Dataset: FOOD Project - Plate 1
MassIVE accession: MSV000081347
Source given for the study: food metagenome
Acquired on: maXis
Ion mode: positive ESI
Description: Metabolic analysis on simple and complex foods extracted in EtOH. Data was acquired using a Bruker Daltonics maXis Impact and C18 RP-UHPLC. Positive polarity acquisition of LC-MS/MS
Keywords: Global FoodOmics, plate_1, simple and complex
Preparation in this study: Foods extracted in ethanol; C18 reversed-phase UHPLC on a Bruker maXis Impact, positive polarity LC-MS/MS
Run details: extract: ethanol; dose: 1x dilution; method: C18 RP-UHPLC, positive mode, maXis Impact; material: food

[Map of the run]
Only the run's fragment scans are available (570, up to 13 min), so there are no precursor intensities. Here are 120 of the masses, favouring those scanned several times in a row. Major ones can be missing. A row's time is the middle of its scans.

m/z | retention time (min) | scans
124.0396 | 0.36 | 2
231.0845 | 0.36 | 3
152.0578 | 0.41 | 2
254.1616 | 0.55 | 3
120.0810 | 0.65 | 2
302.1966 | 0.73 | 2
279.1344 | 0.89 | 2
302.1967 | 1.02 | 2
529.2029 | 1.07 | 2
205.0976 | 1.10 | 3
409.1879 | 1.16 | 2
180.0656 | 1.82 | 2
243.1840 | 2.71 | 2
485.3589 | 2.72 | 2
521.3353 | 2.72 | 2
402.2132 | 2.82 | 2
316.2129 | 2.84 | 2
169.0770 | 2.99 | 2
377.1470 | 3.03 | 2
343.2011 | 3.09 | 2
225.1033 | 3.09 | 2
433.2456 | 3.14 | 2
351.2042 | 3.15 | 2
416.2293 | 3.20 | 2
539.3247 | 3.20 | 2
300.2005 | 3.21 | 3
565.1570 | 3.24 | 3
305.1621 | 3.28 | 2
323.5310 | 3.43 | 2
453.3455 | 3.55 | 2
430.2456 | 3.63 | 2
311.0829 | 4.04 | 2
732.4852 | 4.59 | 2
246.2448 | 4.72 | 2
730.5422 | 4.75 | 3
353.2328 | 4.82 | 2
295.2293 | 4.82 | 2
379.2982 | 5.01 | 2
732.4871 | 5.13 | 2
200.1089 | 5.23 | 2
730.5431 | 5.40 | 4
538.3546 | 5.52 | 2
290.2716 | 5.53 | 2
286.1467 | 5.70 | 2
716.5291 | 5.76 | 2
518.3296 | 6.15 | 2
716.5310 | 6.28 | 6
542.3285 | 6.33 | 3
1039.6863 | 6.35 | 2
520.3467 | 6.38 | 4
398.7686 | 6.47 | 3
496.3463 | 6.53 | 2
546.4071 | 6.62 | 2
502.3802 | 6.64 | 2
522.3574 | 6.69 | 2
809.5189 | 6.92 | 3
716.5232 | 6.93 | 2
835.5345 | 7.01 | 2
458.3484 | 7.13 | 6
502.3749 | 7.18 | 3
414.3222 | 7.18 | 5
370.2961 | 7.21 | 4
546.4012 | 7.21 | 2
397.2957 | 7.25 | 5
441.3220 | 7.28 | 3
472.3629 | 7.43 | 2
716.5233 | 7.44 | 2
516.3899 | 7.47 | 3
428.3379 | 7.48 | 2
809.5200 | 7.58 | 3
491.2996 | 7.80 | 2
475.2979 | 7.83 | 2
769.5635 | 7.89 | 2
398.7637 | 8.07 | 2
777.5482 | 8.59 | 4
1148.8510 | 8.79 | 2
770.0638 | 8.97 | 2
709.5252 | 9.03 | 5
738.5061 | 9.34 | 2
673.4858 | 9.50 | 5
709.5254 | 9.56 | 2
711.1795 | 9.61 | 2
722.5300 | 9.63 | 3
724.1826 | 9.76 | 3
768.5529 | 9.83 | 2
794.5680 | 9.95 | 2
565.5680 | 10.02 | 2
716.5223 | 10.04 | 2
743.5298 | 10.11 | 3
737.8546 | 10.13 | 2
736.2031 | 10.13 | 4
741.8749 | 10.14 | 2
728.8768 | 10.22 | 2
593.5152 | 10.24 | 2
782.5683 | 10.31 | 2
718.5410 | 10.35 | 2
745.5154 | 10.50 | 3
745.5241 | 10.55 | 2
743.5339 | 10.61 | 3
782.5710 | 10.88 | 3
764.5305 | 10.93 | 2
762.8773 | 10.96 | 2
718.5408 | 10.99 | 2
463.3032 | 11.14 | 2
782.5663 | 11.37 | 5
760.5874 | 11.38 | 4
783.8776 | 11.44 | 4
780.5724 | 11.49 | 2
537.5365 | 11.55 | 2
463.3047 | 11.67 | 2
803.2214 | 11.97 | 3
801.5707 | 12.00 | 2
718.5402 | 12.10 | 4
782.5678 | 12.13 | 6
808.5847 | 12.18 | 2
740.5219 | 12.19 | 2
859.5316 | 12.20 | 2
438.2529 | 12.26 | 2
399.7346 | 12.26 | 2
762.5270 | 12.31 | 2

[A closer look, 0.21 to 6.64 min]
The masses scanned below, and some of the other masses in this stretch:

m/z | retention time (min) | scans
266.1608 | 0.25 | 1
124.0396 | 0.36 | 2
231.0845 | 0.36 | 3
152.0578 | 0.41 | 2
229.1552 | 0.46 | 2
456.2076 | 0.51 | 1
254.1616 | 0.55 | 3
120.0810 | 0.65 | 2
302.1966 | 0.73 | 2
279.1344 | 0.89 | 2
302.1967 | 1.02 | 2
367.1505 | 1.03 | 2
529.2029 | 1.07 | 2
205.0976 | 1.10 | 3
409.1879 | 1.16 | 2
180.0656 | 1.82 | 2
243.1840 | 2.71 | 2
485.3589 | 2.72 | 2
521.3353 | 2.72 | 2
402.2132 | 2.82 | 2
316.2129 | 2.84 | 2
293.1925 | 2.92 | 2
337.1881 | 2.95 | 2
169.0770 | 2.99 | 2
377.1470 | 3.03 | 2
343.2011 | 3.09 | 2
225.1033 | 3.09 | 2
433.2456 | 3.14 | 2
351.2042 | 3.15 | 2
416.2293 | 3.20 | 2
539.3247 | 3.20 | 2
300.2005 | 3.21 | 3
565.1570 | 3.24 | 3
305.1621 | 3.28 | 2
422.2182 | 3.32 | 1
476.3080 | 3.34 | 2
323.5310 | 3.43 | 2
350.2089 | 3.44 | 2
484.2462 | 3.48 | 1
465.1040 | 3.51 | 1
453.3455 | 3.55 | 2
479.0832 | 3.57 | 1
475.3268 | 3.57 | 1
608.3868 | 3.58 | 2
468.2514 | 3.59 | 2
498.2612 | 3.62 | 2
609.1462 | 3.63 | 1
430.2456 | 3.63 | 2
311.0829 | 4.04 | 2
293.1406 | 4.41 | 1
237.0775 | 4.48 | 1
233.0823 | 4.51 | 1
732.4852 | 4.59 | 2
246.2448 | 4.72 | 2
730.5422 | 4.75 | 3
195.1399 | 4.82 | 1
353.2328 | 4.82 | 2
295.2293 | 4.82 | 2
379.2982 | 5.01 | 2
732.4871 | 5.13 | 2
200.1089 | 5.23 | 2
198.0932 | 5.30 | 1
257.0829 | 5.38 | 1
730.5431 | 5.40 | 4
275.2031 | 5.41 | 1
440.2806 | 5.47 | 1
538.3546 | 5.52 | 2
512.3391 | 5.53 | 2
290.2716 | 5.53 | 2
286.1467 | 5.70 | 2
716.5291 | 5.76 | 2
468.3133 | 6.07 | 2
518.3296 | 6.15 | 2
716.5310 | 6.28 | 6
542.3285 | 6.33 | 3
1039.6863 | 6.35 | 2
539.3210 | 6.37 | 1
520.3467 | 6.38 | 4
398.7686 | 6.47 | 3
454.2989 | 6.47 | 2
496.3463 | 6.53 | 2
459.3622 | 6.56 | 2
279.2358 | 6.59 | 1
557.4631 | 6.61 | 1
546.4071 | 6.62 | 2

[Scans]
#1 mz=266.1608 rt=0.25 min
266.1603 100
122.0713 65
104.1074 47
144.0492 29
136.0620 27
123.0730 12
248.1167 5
Losses from the precursor: C6H10O5 to 104.1074. Small ions: 122.0713 C6H8N3+, 104.1074 C5H14NO+. Formula: undetermined. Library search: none.

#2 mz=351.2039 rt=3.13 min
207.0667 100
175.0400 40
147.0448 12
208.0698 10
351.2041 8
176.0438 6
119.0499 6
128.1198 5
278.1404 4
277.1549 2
Ion C17H27N4O4+, likely [M+H]+ of C17H26N4O4; structure open. Class: Cinnamic acids and derivatives.
Candidates for C17H26N4O4 [M+H]+, with the chance of each: CNC(=N)NCCCCNC(=O)C=Cc1cc(OC)c(O)c(OC)c1 (in silico): 0.11; none of these: 0.89

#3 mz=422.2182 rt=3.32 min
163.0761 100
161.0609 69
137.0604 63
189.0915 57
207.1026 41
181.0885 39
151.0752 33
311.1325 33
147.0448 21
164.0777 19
The ion is C22H32NO7+.

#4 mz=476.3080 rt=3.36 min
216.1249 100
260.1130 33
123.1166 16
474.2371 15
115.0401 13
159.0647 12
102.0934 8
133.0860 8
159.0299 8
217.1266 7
The ion is C20H46NO11+.

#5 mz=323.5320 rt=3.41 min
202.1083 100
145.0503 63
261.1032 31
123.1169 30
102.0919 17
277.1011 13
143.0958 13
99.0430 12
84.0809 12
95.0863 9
Small ions: 123.1169 C9H15+, 95.0863 C7H11+, 84.0809 C5H10N+. Formula: undetermined. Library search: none.

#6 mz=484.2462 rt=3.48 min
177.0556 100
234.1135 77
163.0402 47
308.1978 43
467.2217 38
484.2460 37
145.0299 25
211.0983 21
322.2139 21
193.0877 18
The ion is C26H34N3O6+.

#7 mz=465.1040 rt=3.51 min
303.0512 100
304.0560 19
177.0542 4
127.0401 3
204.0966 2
The ion is C21H21O12+.

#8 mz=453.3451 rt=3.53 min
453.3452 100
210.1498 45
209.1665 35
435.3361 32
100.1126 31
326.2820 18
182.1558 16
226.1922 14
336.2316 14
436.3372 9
The ion is C24H45N4O4+.

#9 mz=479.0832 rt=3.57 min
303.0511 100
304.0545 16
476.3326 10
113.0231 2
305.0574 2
Losses from the precursor: C6H8O6 to 303.0511. Likely Quercetin-3-O-glucuronide, O=C(O)C1OC(Oc2c(-c3ccc(O)c(O)c3)oc3cc(O)cc(O)c3c2=O)C(O)C(O)C1O or a close isomer (C21H18O13, [M+H]+).

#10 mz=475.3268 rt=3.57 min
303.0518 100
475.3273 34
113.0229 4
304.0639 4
The ion is C24H44N4NaO4+. This ion alone may not settle the call. Some main peaks are unassigned, so the spectrum may be mixed.

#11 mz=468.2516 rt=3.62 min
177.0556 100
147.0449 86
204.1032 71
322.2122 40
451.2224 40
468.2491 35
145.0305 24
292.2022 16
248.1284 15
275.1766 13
The ion is C26H34N3O5+.

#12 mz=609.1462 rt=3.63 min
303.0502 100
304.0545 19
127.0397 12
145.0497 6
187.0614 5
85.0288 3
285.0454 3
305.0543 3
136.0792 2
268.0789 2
[M+H]+ of C27H28O16; a weak lead is CC(O)(CC(=O)O)CC(=O)OCC1OC(Oc2c(-c3ccc(O)c(O)c3)oc3cc(O)cc(O)c3c2=O)C(O)C(O)C1O or something close to it.
Candidates for C27H28O16 [M+H]+, with the chance of each: CC(O)(CC(=O)O)CC(=O)OCC1OC(Oc2c(-c3ccc(O)c(O)c3)oc3cc(O)cc(O)c3c2=O)C(O)C(O)C1O: 0.35; none of these: 0.65

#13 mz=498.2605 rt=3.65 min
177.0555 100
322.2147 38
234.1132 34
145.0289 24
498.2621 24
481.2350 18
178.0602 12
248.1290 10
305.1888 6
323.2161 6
The ion is C27H36N3O6+.

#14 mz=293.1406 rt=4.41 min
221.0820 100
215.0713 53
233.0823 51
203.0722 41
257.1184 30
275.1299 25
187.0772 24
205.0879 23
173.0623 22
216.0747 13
Losses from the precursor: H2O to 275.1299, 2 H2O to 257.1184. Ion C16H21O5+, likely [M+H]+ of C16H20O5; structure open.

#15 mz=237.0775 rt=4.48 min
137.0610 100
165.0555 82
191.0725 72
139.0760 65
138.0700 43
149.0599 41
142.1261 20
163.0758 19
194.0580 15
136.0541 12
Losses from the precursor: CH2O2 to 191.0725, C2H2O3 to 163.0758. Best ion formula, uncertain: C12H13O5+.
Candidates for C12H12O5 [M+H]+, with the chance of each: 3-Hydroxymethyl-6,8-dimethoxycoumarin, COc1cc(OC)c2oc(=O)c(CO)cc2c1: 0.08; Sporulosaldein B, COc1c(C=O)c(O)cc(CC(C)=O)c1C=O: 0.03; CC(=O)c1cc2c(cc1O)OC(C(=O)O)CC2: 0.03; none of these: 0.86

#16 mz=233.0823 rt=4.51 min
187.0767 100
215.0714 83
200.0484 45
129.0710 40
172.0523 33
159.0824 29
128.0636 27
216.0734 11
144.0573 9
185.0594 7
The ion is C13H13O4+.

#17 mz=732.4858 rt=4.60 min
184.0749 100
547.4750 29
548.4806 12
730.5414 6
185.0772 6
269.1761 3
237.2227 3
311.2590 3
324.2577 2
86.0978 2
Lipid PS 32:2 (C38H70NO10P, [M+H]+); chains and positions are not fixed.

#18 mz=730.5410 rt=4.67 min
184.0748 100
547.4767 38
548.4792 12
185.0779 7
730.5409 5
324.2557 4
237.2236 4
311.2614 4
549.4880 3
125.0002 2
Level 3: PC 32:2 | C40H76NO8P | [M+H]+.

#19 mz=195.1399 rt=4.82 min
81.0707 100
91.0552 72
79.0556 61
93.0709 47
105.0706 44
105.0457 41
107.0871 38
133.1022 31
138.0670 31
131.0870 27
The ion is C12H19O2+.

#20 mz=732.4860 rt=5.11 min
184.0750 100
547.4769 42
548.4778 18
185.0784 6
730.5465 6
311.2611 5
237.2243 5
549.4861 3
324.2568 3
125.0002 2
PS 32:2, C38H70NO10P, [M+H]+; phosphatidylserine by its class-specific fragments. Only the total of carbons and double bonds is known.

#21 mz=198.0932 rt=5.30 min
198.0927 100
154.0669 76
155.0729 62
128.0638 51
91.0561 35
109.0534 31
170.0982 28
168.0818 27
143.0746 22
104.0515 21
Losses from the precursor: CO to 170.0982, CH2O to 168.0818. Best ion formula, uncertain: C13H12NO+. The call may need more than this one scan. Some main peaks are unassigned, so the spectrum may be mixed.

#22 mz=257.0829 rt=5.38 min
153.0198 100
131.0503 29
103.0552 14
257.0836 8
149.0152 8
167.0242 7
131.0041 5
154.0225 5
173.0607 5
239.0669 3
Neutral formula C15H12O4 ([M+H]+); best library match Pinocembrin, SMILES c1(O)cc(O)cc2c1C(=O)CC(c1ccccc1)O2. Regioisomers cannot be ruled out by MS2.

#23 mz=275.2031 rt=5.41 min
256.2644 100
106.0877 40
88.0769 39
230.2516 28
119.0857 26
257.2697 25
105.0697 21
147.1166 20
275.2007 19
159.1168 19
Formula: undetermined. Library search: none.

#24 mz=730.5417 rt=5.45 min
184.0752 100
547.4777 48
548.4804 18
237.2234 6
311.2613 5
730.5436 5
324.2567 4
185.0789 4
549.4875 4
[M+H]+ of PC 32:2, C40H76NO8P (rule-based lipid annotation). Sum composition; the individual chains are not resolved.

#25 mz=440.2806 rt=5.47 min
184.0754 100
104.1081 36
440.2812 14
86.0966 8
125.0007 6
Lipid LPC 12:0 (C20H42NO7P, [M+H]+); chains and positions are not fixed.

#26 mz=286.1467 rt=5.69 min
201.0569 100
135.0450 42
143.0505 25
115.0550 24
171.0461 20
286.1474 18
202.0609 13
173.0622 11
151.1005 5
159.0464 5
The ion is C17H20NO3+.

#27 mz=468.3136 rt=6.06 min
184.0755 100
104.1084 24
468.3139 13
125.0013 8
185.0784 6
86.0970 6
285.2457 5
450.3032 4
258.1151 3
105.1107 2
The ion is C22H47NO7P+.

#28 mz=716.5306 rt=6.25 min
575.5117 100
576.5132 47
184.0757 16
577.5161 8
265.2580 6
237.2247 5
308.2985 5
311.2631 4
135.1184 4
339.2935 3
Losses from the precursor: C2H8NO4P to 575.5117. The ion is C39H75NO8P+.

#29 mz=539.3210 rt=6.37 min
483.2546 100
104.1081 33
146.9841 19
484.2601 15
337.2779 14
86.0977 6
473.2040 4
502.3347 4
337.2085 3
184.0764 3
Small ions: 104.1081 C5H14NO+, 86.0977 C5H12N+. Formula: undetermined. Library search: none.

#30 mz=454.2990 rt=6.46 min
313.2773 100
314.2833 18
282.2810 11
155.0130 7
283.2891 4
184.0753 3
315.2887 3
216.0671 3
Formula candidates: C25H44NO4S+ 0.43; C28H40NO4+ 0.16. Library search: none.

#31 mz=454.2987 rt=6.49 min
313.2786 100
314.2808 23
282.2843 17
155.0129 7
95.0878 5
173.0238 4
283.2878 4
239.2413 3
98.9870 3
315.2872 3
Losses from the precursor: C2H8NO4P to 313.2786. Formula candidates: C28H40NO4+ 0.12. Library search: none.

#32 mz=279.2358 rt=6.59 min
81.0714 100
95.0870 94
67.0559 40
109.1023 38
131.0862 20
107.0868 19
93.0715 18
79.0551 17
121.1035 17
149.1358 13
Small ions: 79.0551 C6H7+. Formula: undetermined. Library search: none.

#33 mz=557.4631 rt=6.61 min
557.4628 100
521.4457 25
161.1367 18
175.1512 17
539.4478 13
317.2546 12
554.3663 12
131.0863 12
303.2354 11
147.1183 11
Small ions: 147.1183 C11H15+, 131.0863 C10H11+. Formula: undetermined. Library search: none.

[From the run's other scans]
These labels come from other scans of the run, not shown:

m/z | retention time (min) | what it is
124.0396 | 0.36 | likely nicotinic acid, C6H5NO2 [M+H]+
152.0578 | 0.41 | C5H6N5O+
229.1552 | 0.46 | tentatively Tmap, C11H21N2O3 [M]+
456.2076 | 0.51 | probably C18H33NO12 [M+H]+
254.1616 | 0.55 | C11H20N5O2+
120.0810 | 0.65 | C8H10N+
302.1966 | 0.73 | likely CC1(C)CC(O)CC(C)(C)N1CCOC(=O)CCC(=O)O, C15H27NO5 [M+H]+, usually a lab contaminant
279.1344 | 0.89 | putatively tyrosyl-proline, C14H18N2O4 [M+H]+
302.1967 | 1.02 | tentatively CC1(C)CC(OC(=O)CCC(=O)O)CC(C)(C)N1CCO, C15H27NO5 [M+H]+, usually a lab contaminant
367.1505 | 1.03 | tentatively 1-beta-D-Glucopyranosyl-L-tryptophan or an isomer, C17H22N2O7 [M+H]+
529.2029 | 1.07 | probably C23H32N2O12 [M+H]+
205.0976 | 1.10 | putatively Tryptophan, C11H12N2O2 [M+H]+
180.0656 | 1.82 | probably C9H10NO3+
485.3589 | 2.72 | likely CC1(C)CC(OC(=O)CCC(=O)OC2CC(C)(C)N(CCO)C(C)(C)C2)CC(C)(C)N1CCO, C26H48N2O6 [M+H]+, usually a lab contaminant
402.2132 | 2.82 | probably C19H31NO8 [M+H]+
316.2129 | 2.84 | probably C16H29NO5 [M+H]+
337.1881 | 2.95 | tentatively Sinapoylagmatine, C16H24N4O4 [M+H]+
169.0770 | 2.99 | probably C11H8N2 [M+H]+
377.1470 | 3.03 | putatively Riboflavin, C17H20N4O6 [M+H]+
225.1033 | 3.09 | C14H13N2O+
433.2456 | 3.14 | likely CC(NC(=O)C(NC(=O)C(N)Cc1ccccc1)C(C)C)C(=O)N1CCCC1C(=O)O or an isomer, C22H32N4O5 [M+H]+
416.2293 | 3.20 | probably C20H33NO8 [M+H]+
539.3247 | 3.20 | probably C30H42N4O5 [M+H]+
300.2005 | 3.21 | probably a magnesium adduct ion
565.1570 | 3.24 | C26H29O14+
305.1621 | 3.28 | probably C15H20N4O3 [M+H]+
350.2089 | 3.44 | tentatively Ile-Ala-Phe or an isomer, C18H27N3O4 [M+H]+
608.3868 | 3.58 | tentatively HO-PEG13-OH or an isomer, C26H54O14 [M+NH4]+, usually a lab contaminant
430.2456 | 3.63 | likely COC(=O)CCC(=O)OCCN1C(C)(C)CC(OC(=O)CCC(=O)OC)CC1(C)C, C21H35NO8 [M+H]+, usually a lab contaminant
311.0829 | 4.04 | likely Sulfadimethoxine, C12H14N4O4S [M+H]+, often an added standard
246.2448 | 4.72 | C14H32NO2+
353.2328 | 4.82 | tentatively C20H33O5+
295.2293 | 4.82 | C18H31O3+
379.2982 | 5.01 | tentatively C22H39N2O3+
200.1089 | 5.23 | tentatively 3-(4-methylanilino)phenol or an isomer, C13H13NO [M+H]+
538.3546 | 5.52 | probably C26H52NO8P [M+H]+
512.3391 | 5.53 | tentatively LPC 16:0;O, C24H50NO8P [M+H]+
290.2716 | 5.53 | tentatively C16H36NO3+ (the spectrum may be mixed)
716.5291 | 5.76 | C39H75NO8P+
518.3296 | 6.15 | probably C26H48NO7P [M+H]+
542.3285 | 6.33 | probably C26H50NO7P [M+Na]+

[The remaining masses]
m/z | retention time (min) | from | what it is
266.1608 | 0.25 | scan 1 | not assigned
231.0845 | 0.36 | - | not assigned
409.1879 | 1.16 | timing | probably [2M+H]+ of the molecule that gives 205.0976 (putatively Tryptophan)
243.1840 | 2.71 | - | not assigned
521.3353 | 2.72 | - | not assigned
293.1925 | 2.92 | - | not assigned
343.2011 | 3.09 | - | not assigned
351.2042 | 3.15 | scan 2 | probably C17H26N4O4 [M+H]+
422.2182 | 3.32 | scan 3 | C22H32NO7+
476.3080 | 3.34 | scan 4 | C20H46NO11+
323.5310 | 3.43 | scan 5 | not assigned
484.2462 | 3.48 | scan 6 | C26H34N3O6+
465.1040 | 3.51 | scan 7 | C21H21O12+
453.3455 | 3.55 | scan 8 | C24H45N4O4+
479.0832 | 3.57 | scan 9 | likely Quercetin-3-O-glucuronide or an isomer, C21H18O13 [M+H]+
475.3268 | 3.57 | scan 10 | probably C24H44N4NaO4+ (the spectrum may be mixed)
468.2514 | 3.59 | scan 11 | C26H34N3O5+
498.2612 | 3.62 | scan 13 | C27H36N3O6+
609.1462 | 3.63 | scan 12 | tentatively CC(O)(CC(=O)O)CC(=O)OCC1OC(Oc2c(-c3ccc(O)c(O)c3)oc3cc(O)cc(O)c3c2=O)C(O)C(O)C1O or an isomer, C27H28O16 [M+H]+
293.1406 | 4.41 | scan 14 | probably C16H20O5 [M+H]+
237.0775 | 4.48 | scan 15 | tentatively C12H13O5+
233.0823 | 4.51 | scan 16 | C13H13O4+
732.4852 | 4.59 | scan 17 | PS 32:2, C38H70NO10P [M+H]+
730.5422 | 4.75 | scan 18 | PC 32:2, C40H76NO8P [M+H]+
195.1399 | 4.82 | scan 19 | C12H19O2+
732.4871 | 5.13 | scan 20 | PS 32:2, C38H70NO10P [M+H]+
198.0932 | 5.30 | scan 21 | tentatively C13H12NO+ (the spectrum may be mixed)
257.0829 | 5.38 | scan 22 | putatively Pinocembrin, C15H12O4 [M+H]+
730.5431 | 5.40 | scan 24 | PC 32:2, C40H76NO8P [M+H]+
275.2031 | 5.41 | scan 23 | not assigned
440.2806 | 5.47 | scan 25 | LPC 12:0, C20H42NO7P [M+H]+, often an added standard
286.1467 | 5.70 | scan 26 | probably C17H20NO3+
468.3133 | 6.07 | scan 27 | C22H47NO7P+
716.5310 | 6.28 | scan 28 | probably C39H75NO8P+
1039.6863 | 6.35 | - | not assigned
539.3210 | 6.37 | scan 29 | not assigned
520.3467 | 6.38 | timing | probably [M+H]+ of the molecule that gives 542.3285 (C26H50NO7P)
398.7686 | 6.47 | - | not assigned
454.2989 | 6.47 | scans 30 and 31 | not assigned
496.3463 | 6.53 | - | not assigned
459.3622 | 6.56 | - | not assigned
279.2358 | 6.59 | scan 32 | not assigned
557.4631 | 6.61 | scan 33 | not assigned
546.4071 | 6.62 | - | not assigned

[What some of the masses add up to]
- At 1.10 min, 2 masses probably come from one molecule, putatively Tryptophan (C11H12N2O2): 205.0976 [M+H]+ and 409.1879 [2M+H]+.
- At 6.33 min, 2 masses probably come from one molecule, C26H50NO7P: 542.3285 [M+Na]+ and 520.3467 [M+H]+.